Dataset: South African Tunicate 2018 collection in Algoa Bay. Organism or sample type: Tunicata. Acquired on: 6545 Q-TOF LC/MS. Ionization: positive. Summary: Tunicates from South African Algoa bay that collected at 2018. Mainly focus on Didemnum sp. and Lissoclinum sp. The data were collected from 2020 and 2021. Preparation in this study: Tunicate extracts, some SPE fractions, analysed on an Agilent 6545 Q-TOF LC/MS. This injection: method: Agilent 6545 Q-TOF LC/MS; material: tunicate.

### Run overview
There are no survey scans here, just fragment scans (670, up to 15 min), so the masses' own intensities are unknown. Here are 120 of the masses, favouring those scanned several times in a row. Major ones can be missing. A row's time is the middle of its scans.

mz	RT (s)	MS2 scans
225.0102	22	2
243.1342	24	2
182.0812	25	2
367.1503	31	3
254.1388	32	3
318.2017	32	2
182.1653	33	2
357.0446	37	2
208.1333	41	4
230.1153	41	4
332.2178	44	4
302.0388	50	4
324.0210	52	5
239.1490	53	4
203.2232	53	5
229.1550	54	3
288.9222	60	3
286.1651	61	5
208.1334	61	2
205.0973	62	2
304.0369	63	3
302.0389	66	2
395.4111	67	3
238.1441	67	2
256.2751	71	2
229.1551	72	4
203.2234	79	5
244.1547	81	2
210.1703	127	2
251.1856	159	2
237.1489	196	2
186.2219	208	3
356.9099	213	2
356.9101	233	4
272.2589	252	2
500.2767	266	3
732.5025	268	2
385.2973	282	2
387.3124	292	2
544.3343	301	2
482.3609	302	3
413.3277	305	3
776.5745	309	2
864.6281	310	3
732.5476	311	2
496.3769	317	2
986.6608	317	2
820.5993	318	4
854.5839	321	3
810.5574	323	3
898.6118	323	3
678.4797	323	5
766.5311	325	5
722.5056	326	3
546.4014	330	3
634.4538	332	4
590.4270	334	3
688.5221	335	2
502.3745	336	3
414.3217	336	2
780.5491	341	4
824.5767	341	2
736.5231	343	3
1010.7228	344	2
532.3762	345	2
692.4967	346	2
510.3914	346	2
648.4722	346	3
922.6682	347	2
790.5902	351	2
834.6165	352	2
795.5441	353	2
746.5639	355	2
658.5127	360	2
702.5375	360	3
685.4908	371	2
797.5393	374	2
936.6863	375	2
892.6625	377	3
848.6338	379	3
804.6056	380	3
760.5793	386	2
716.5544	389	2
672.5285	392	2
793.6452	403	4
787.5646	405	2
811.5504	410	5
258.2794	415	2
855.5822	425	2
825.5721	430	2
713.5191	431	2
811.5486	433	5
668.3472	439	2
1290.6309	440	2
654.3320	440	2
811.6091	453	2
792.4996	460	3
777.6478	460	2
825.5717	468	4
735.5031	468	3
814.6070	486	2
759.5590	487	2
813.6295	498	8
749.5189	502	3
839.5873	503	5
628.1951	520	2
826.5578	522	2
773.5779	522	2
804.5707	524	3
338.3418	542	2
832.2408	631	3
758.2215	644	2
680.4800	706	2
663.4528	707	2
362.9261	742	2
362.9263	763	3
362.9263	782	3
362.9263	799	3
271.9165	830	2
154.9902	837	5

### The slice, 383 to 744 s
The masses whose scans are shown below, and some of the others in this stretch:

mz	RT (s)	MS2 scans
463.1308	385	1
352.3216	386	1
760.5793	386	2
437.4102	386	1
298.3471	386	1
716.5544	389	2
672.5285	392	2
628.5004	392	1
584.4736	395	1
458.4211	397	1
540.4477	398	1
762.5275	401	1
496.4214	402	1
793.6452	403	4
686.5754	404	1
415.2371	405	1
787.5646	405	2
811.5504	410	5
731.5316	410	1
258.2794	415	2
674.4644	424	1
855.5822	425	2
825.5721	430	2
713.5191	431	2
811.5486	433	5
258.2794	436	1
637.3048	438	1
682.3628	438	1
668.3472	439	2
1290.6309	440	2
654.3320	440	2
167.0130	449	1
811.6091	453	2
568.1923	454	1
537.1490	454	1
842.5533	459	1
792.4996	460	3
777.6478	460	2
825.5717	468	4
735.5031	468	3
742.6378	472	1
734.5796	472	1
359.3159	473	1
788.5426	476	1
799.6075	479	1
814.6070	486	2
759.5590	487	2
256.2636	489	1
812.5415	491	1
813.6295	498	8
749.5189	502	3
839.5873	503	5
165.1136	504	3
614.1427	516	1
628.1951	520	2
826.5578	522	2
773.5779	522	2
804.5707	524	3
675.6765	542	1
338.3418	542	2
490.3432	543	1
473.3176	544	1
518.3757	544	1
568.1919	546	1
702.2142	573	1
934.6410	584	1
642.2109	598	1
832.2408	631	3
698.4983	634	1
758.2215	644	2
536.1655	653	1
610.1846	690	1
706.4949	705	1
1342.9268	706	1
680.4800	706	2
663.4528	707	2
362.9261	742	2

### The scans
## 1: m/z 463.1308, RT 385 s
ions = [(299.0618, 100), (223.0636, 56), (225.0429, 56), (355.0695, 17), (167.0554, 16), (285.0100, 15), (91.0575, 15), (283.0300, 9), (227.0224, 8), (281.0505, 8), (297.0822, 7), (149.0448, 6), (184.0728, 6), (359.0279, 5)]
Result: Likely siloxane background ion.

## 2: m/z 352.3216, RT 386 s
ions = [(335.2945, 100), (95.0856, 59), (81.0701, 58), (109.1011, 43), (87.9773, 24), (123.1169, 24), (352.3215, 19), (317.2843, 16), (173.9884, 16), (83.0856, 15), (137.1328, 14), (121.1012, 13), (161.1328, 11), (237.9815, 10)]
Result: A weak lead: FA 22:3, C22H38O2, [M+NH4]+.
Peaks:
  m/z 81.0701 C6H9+
  m/z 83.0856 C6H11+
  m/z 95.0856 C7H11+
  m/z 109.1011 C8H13+
  m/z 121.1012 C9H13+
  m/z 123.1169 C9H15+
  m/z 137.1328 C10H17+
  m/z 161.1328 C12H17+
  m/z 317.2843 C22H37O+
  m/z 335.2945 C22H39O2+
  m/z 352.3215 precursor

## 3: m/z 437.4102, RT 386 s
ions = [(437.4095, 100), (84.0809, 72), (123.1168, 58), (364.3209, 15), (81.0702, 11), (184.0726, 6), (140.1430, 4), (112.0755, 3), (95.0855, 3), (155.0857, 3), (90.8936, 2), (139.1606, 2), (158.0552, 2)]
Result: Likely formula C27H52N2O2 ([M+H]+, ion C27H53N2O2+).
Chance of each structure for C27H52N2O2 [M+H]+:
  CCCCCCCCCCCCCCCCC(=O)C(=O)NC1CC(C)(C)NC(C)(C)C1 (in silico) 0.13
  CCCCCCC(O)CC=CCCCCCCCC(=O)NC1CC(C)(C)NC(C)(C)C1 (in silico) 0.07
  none of these 0.80
Peaks:
  m/z 81.0702 C6H9+
  m/z 84.0809 C5H10N+
  m/z 123.1168 C9H15+
  m/z 140.1430 C9H18N+
  m/z 364.3209 C23H42NO2+
  m/z 437.4095 precursor

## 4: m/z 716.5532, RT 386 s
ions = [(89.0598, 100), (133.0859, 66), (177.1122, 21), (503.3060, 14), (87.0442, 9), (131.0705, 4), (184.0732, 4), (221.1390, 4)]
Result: Likely formula C36H74O12 ([M+NH4]+, ion C36H78NO12+). Class: Organooxygen compounds.
Chance of each structure for C36H74O12 [M+NH4]+:
  CCCCCCCCCCCCCCOCCOCCOCCOCCOCCOCCOCCOCCOCCOCCOCCO 0.46
  none of these 0.54
Peaks:
  m/z 87.0442 C4H7O2+
  m/z 89.0598 C4H9O2+
  m/z 131.0705 C6H11O3+
  m/z 133.0859 C6H13O3+
  m/z 177.1122 C8H17O4+
  m/z 503.3060 C22H47O12+

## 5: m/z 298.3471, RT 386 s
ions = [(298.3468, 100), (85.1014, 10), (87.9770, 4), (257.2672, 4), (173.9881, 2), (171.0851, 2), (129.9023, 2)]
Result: Composition C20H44N+; not identified further.

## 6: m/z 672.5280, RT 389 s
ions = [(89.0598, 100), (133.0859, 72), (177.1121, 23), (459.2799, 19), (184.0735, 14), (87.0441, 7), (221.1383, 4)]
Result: Likely formula C34H70O11 ([M+NH4]+, ion C34H74NO11+). Class: Organooxygen compounds.
Chance of each structure for C34H70O11 [M+NH4]+:
  CCCCCCCCCCCCCCOCCOCCOCCOCCOCCOCCOCCOCCOCCOCCO 0.28
  CCCCCCCCCCCCC(C)OCCOCCOCCOCCOCCOCCOCCOCCOCCOCCO (in silico) 0.05
  none of these 0.67
Peaks:
  m/z 87.0441 C4H7O2+
  m/z 89.0598 C4H9O2+
  m/z 133.0859 C6H13O3+
  m/z 177.1121 C8H17O4+
  m/z 221.1383 C10H21O5+
  m/z 459.2799 C20H43O11+

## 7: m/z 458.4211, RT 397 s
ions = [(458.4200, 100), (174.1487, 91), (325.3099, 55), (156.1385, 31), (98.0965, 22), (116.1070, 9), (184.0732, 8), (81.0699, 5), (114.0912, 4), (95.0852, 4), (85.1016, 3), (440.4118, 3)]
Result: Likely formula C27H55NO4 ([M+H]+, ion C27H56NO4+). Class: Fatty Acyls.
Chance of each structure for C27H55NO4 [M+H]+:
  CCCCCCCCCCCCCCCCCC(=O)OC(C)CN(CC(C)O)CC(C)O (in silico) 0.10
  none of these 0.90
Peaks:
  m/z 81.0699 C6H9+
  m/z 95.0852 C7H11+
  m/z 98.0965 C6H12N+
  m/z 114.0912 C6H12NO+
  m/z 116.1070 C6H14NO+
  m/z 156.1385 C9H18NO+
  m/z 174.1487 C9H20NO2+
  m/z 325.3099 C21H41O2+
  m/z 458.4200 precursor

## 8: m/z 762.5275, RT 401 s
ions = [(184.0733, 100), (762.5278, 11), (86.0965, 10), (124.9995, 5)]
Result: Likely formula C40H76NO10P ([M+H]+, ion C40H77NO10P+). Class: Glycerophospholipids.
Peaks:
  m/z 86.0965 C5H12N+
  m/z 124.9995 C2H6O4P+
  m/z 184.0733 C5H15NO4P+
  m/z 762.5278 precursor

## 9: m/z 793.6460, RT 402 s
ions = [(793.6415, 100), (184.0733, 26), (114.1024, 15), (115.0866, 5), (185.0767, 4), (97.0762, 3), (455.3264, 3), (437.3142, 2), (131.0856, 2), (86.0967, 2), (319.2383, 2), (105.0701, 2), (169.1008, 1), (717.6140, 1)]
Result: Small ions: 169.1008 C13H13+, 131.0856 C10H11+, 115.0866 C5H11N2O+, 114.1024 C5H12N3+, 105.0701 C8H9+, 97.0762 C5H9N2+, 86.0967 C5H12N+. No formula scored well. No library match.

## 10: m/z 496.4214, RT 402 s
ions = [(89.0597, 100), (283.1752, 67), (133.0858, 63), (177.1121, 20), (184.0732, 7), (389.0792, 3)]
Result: Likely formula C26H54O7 ([M+NH4]+, ion C26H58NO7+). Class: Organooxygen compounds.
Peaks:
  m/z 283.1752 C12H27O7+

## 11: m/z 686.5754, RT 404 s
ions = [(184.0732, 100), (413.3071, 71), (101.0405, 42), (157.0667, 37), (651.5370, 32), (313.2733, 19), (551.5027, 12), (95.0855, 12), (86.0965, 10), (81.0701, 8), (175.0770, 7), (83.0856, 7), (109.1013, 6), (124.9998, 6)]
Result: [M+NH4]+ of DG 16:0_24:6, C43H72O5 (rule-based lipid annotation). Double-bond positions are not determined.
Peaks:
  m/z 81.0701 C6H9+
  m/z 83.0856 C6H11+
  m/z 95.0855 C7H11+
  m/z 109.1013 C8H13+
  m/z 313.2733 C19H37O3+
  m/z 551.5027 C35H67O4+
  m/z 651.5370 C43H71O4+

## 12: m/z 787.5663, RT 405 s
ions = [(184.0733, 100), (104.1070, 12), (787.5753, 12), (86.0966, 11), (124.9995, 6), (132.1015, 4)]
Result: Small ions: 104.1070 C5H14NO+, 86.0966 C5H12N+. No formula scored well. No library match.

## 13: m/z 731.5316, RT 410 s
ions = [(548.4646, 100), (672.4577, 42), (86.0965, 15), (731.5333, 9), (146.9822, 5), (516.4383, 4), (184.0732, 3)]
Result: Mass differences fit C3H9N to 672.4577. Small ions: 86.0965 C5H12N+. No formula scored well. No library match.

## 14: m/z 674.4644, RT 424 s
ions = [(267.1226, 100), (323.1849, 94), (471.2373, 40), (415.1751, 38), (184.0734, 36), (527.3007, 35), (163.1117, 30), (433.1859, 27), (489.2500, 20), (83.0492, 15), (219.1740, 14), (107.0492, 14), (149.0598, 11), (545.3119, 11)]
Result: Small ions: 163.1117 C11H15O+, 107.0492 C7H7O+, 83.0492 C5H7O+. No formula scored well. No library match.

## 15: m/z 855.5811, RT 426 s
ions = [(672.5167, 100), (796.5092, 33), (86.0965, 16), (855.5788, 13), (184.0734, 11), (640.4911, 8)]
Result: Mass differences fit C3H9N to 796.5092. Small ions: 86.0965 C5H12N+. No formula scored well. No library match.

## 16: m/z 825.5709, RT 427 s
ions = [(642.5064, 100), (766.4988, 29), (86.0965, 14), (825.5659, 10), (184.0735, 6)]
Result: Likely formula C43H83N2O9P ([M+Na]+, ion C43H83N2NaO9P+). Class: Sphingolipids.
Chance of each structure for C43H83N2O9P [M+Na]+:
  CCCCCCCCCCCCCC=CC(O)C(COP(=O)([O-])OCC[N+](C)(C)C)NC(=O)CCCCCCC1C(O)CC(O)C1C=CC(O)CCCCC 0.17
  none of these 0.83
Peaks:
  m/z 86.0965 C5H12N+
  m/z 766.4988 C40H74NNaO9P+
  m/z 825.5659 precursor

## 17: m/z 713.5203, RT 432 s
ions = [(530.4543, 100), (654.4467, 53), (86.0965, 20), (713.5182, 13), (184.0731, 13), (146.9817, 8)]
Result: Likely formula C37H75N2O7P ([M+Na]+, ion C37H75N2NaO7P+). Class: Sphingolipids.
Peaks:
  m/z 86.0965 C5H12N+
  m/z 146.9817 C2H5NaO4P+
  m/z 654.4467 C34H66NNaO7P+
  m/z 713.5182 precursor

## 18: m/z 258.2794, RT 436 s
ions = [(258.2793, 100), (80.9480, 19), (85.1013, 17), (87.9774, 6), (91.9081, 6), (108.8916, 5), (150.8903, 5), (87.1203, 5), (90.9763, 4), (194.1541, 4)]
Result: Composition C16H36NO+; not identified further. A better scan would help confirm this.

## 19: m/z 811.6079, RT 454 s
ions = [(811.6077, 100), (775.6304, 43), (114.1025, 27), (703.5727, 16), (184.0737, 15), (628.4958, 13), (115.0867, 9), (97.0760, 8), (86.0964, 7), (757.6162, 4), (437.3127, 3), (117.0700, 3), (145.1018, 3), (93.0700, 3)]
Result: Mass differences fit HCl to 775.6304. Small ions: 145.1018 C11H13+, 117.0700 C9H9+, 115.0867 C5H11N2O+, 114.1025 C5H12N3+, 97.0760 C5H9N2+, 93.0700 C7H9+, 86.0964 C5H12N+. No formula scored well. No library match.

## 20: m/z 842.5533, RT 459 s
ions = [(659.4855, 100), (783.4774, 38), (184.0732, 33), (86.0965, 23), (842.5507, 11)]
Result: Mass differences fit C3H9N to 783.4774. Small ions: 86.0965 C5H12N+. No formula scored well. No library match.

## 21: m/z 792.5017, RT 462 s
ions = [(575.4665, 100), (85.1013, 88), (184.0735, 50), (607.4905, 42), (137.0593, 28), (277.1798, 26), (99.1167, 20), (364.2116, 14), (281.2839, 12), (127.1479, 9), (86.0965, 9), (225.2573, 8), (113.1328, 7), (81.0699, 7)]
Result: A weak lead: PS 34:2;O2, C40H74NO12P, [M+H]+.
Peaks:
  m/z 81.0699 C6H9+
  m/z 85.1013 C6H13+
  m/z 86.0965 C5H12N+
  m/z 99.1167 C7H15+
  m/z 113.1328 C8H17+
  m/z 127.1479 C9H19+
  m/z 137.0593 C8H9O2+
  m/z 184.0735 C5H15NO4P+
  m/z 225.2573 C16H33+
  m/z 277.1798 C17H25O3+
  m/z 281.2839 C19H37O+
  m/z 364.2116 C20H30NO5+
  m/z 575.4665 C36H63O5+
  m/z 607.4905 C37H67O6+

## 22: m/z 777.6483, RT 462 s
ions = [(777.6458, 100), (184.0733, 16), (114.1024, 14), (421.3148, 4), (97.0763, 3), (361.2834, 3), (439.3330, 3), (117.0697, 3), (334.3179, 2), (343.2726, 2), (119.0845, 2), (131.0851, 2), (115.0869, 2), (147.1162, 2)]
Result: Small ions: 147.1162 C11H15+, 131.0851 C10H11+, 117.0697 C9H9+, 115.0869 C5H11N2O+, 114.1024 C5H12N3+, 97.0763 C5H9N2+. No formula scored well. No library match.

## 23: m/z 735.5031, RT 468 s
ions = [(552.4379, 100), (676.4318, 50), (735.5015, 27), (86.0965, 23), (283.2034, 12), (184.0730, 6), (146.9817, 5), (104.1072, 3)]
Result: A weak lead: SM 34:4;O3, C39H73N2O7P, [M+Na]+.
Peaks:
  m/z 86.0965 C5H12N+
  m/z 146.9817 C2H5NaO4P+
  m/z 676.4318 C36H64NNaO7P+
  m/z 735.5015 precursor

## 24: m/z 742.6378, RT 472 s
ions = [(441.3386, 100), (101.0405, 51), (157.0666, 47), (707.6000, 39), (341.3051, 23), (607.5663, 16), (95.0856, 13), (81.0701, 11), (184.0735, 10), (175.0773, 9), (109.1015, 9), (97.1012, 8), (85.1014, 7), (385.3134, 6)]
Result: Level 3: DG 18:0_26:6 | C47H80O5 | [M+NH4]+. Chain lengths come from the fragments; sn-positions and double-bond positions are open.
Peaks:
  m/z 81.0701 C6H9+
  m/z 85.1014 C6H13+
  m/z 95.0856 C7H11+
  m/z 97.1012 C7H13+
  m/z 109.1015 C8H13+
  m/z 341.3051 C21H41O3+
  m/z 607.5663 C39H75O4+
  m/z 707.6000 C47H79O4+

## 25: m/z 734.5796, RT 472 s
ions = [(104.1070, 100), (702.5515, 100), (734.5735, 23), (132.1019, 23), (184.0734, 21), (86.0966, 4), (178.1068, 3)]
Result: Mass differences fit CH4O to 702.5515. Ranked ion formulas (unconfirmed): C40H80NO10+, score 0.65; C39H81N3O7P+, score 0.19. Assuming C40H80NO10+: fragment formulas: 702.5515 C39H76NO9+, 132.1019 C6H14NO2+, 104.1070 C5H14NO+, 86.0966 C5H12N+. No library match.

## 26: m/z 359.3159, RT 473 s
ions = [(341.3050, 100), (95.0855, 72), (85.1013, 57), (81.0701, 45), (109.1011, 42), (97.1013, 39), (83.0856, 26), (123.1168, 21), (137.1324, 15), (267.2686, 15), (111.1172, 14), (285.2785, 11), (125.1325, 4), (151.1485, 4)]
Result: Level 3: C21H42O4 | [M+H]+ | MG 18:0 or isomer. Compound class: monoacylglycerol.
Peaks:
  m/z 81.0701 C6H9+
  m/z 83.0856 C6H11+
  m/z 85.1013 C6H13+
  m/z 95.0855 C7H11+
  m/z 97.1013 C7H13+
  m/z 109.1011 C8H13+
  m/z 111.1172 C8H15+
  m/z 123.1168 C9H15+
  m/z 125.1325 C9H17+
  m/z 137.1324 C10H17+
  m/z 151.1485 C11H19+
  m/z 267.2686 C18H35O+
  m/z 285.2785 C18H37O2+
  m/z 341.3050 C21H41O3+

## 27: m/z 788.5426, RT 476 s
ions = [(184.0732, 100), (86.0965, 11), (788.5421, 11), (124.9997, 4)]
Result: Likely the lipid PS 36:2 (C42H78NO10P, [M+H]+).
Peaks:
  m/z 86.0965 C5H12N+
  m/z 124.9997 C2H6O4P+
  m/z 184.0732 C5H15NO4P+
  m/z 788.5421 precursor

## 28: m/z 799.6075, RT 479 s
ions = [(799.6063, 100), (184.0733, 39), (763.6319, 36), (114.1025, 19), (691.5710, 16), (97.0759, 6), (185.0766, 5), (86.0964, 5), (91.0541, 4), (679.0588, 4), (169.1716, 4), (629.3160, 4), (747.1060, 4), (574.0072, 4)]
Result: Mass differences fit HCl to 763.6319. Small ions: 114.1025 C5H12N3+, 97.0759 C5H9N2+, 91.0541 C7H7+, 86.0964 C5H12N+. No formula scored well. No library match.

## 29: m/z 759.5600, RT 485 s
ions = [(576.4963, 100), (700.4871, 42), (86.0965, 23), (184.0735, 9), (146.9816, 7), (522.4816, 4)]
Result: A weak lead: SM 34:0;O4, C39H81N2O8P, [M+Na]+.
Peaks:
  m/z 86.0965 C5H12N+
  m/z 146.9816 C2H5NaO4P+
  m/z 700.4871 C36H72NNaO8P+

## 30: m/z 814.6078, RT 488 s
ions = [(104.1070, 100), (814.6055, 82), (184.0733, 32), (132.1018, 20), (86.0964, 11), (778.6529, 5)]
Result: Small ions: 132.1018 C6H14NO2+, 104.1070 C5H14NO+, 86.0964 C5H12N+. Commonly read as 104.1070 (choline), though other structures fit. No formula scored well. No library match.

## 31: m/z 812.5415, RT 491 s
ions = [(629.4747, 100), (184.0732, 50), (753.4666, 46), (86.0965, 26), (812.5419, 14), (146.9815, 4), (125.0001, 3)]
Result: A weak lead: PC 34:2;O2, C42H80NO10P, [M+Na]+.
Peaks:
  m/z 86.0965 C5H12N+
  m/z 753.4666 C39H71NaO10P+
  m/z 812.5419 precursor

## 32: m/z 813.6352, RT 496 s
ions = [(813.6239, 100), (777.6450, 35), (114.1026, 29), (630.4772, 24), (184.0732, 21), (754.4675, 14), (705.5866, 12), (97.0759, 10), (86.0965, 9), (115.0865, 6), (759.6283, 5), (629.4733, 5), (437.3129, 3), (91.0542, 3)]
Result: Small ions: 115.0865 C5H11N2O+, 114.1026 C5H12N3+, 97.0759 C5H9N2+, 91.0542 C7H7+, 86.0965 C5H12N+. No formula scored well. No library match.

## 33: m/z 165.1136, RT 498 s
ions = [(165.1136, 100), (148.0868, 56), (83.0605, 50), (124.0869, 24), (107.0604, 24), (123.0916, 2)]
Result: Composition C8H13N4+; not identified further.
Peaks:
  m/z 83.0605 C4H7N2+
  m/z 107.0604 C6H7N2+
  m/z 123.0916 C7H11N2+
  m/z 124.0869 C6H10N3+
  m/z 148.0868 C8H10N3+
  m/z 165.1136 precursor

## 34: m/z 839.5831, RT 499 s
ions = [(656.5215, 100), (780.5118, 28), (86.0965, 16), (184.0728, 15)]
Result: Mass differences fit C3H9N to 780.5118. Small ions: 86.0965 C5H12N+. No formula scored well. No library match.

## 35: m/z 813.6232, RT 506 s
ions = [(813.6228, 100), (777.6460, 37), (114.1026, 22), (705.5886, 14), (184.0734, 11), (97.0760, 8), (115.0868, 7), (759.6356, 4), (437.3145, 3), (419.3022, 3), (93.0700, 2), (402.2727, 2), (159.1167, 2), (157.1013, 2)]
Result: Mass differences fit HCl to 777.6460. Small ions: 159.1167 C12H15+, 157.1013 C12H13+, 115.0868 C5H11N2O+, 114.1026 C5H12N3+, 97.0760 C5H9N2+, 93.0700 C7H9+. No formula scored well. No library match.

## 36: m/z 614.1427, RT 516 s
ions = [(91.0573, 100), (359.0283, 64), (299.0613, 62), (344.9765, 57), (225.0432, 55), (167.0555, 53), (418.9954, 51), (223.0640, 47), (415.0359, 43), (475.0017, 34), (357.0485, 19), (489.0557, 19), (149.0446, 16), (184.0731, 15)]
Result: Likely siloxane background ion.

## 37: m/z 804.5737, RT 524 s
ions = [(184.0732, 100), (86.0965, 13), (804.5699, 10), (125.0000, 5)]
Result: Best ion formula, uncertain: C43H83NO10P+.
Peaks:
  m/z 86.0965 C5H12N+
  m/z 125.0000 C2H6O4P+
  m/z 184.0732 C5H15NO4P+
  m/z 804.5699 precursor

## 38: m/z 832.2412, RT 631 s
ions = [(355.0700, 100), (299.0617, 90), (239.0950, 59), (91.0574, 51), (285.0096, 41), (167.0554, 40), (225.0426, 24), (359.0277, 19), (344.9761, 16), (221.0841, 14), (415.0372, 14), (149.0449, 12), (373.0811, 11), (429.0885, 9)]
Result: Likely siloxane background ion.

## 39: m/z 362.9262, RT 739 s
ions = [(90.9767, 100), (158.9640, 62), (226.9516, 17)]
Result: Likely salt cluster ion.

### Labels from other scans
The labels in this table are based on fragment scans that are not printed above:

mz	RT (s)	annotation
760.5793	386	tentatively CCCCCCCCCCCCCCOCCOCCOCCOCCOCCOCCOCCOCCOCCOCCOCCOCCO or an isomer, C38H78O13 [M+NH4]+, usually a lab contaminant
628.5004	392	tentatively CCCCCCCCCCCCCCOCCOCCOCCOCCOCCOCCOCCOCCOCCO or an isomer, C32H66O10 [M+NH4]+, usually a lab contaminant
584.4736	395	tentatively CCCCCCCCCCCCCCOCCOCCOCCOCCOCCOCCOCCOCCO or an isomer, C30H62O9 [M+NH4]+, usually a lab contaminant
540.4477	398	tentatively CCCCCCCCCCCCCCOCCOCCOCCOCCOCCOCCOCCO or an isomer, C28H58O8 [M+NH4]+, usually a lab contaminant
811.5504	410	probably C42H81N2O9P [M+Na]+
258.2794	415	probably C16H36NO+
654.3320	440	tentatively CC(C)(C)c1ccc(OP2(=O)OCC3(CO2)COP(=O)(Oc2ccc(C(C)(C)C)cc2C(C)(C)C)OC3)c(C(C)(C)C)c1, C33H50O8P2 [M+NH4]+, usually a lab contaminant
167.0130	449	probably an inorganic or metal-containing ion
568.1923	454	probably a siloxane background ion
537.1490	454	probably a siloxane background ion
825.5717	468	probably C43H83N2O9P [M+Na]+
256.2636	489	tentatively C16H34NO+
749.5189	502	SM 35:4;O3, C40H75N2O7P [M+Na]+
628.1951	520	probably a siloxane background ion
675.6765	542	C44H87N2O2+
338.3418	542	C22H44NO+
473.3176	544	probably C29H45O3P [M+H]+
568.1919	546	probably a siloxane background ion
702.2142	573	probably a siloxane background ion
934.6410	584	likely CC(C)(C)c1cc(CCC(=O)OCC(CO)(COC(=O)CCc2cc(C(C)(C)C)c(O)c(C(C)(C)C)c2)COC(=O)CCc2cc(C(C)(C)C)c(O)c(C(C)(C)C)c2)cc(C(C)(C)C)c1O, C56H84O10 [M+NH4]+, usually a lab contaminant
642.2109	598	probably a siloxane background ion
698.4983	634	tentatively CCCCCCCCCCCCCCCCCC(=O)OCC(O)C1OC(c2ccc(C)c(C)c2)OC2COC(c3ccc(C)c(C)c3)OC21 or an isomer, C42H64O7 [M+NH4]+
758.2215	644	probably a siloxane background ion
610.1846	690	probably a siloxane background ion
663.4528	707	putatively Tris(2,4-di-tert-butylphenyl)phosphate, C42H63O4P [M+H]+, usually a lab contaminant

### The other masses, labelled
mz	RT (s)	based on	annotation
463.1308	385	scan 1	probably a siloxane background ion
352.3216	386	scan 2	tentatively FA 22:3, C22H38O2 [M+NH4]+
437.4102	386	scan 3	probably C27H52N2O2 [M+H]+
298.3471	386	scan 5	probably C20H44N+
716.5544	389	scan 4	probably C36H74O12 [M+NH4]+, in a PEG-type series, so probably a contaminant
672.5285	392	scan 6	probably C34H70O11 [M+NH4]+, in a PEG-type series, so probably a contaminant
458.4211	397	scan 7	probably C27H55NO4 [M+H]+
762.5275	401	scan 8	probably C40H76NO10P [M+H]+
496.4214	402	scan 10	probably C26H54O7 [M+NH4]+, in a PEG-type series, so probably a contaminant
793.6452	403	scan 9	not assigned
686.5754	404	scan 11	DG 16:0_24:6, C43H72O5 [M+NH4]+
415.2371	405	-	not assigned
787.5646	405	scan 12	not assigned
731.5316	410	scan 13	not assigned
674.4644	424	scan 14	not assigned
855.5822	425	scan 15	not assigned
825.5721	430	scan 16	probably C43H83N2O9P [M+Na]+
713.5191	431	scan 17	probably C37H75N2O7P [M+Na]+
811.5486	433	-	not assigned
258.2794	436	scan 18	probably C16H36NO+
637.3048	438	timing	probably [M+H]+ of the molecule that gives 654.3320 (C33H50O8P2), usually a lab contaminant
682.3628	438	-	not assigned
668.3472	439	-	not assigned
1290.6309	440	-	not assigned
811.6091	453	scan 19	not assigned
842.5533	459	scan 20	not assigned
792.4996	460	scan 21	tentatively PS 34:2;O2, C40H74NO12P [M+H]+
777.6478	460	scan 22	not assigned
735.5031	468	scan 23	tentatively SM 34:4;O3, C39H73N2O7P [M+Na]+
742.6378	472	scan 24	DG 18:0_26:6, C47H80O5 [M+NH4]+
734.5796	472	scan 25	not assigned
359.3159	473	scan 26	tentatively MG 18:0 or an isomer, C21H42O4 [M+H]+
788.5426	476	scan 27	likely PS 36:2, C42H78NO10P [M+H]+
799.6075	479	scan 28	not assigned
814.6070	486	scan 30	not assigned
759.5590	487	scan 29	tentatively SM 34:0;O4, C39H81N2O8P [M+Na]+
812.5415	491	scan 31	tentatively PC 34:2;O2, C42H80NO10P [M+Na]+
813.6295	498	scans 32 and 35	not assigned
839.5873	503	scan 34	not assigned
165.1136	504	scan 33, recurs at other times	C8H13N4+ (perhaps background, or a peak's tail)
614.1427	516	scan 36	probably a siloxane background ion
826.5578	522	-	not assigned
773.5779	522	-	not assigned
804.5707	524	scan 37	tentatively C43H83NO10P+
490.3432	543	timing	probably [M+NH4]+ of the molecule that gives 473.3176 (C29H45O3P)
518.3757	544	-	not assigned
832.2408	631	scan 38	probably a siloxane background ion
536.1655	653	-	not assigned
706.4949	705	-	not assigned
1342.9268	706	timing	probably [2M+NH4]+ of the molecule that gives 663.4528 (putatively Tris(2,4-di-tert-butylphenyl)phosphate), usually a lab contaminant
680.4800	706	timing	probably [M+NH4]+ of the molecule that gives 663.4528 (putatively Tris(2,4-di-tert-butylphenyl)phosphate), usually a lab contaminant
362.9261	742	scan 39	probably a salt cluster ion

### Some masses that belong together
- At 440 s, 2 masses probably come from one molecule, tentatively CC(C)(C)c1ccc(OP2(=O)OCC3(CO2)COP(=O)(Oc2ccc(C(C)(C)C)cc2C(C)(C)C)OC3)c(C(C)(C)C)c1 (C33H50O8P2), usually a lab contaminant: 654.3320 [M+NH4]+ and 637.3048 [M+H]+.
- At 544 s, 2 masses probably come from one molecule, C29H45O3P: 473.3176 [M+H]+ and 490.3432 [M+NH4]+.
- At 707 s, 3 masses probably come from one molecule, putatively Tris(2,4-di-tert-butylphenyl)phosphate (C42H63O4P), usually a lab contaminant: 663.4528 [M+H]+, 680.4800 [M+NH4]+ and 1342.9268 [2M+NH4]+.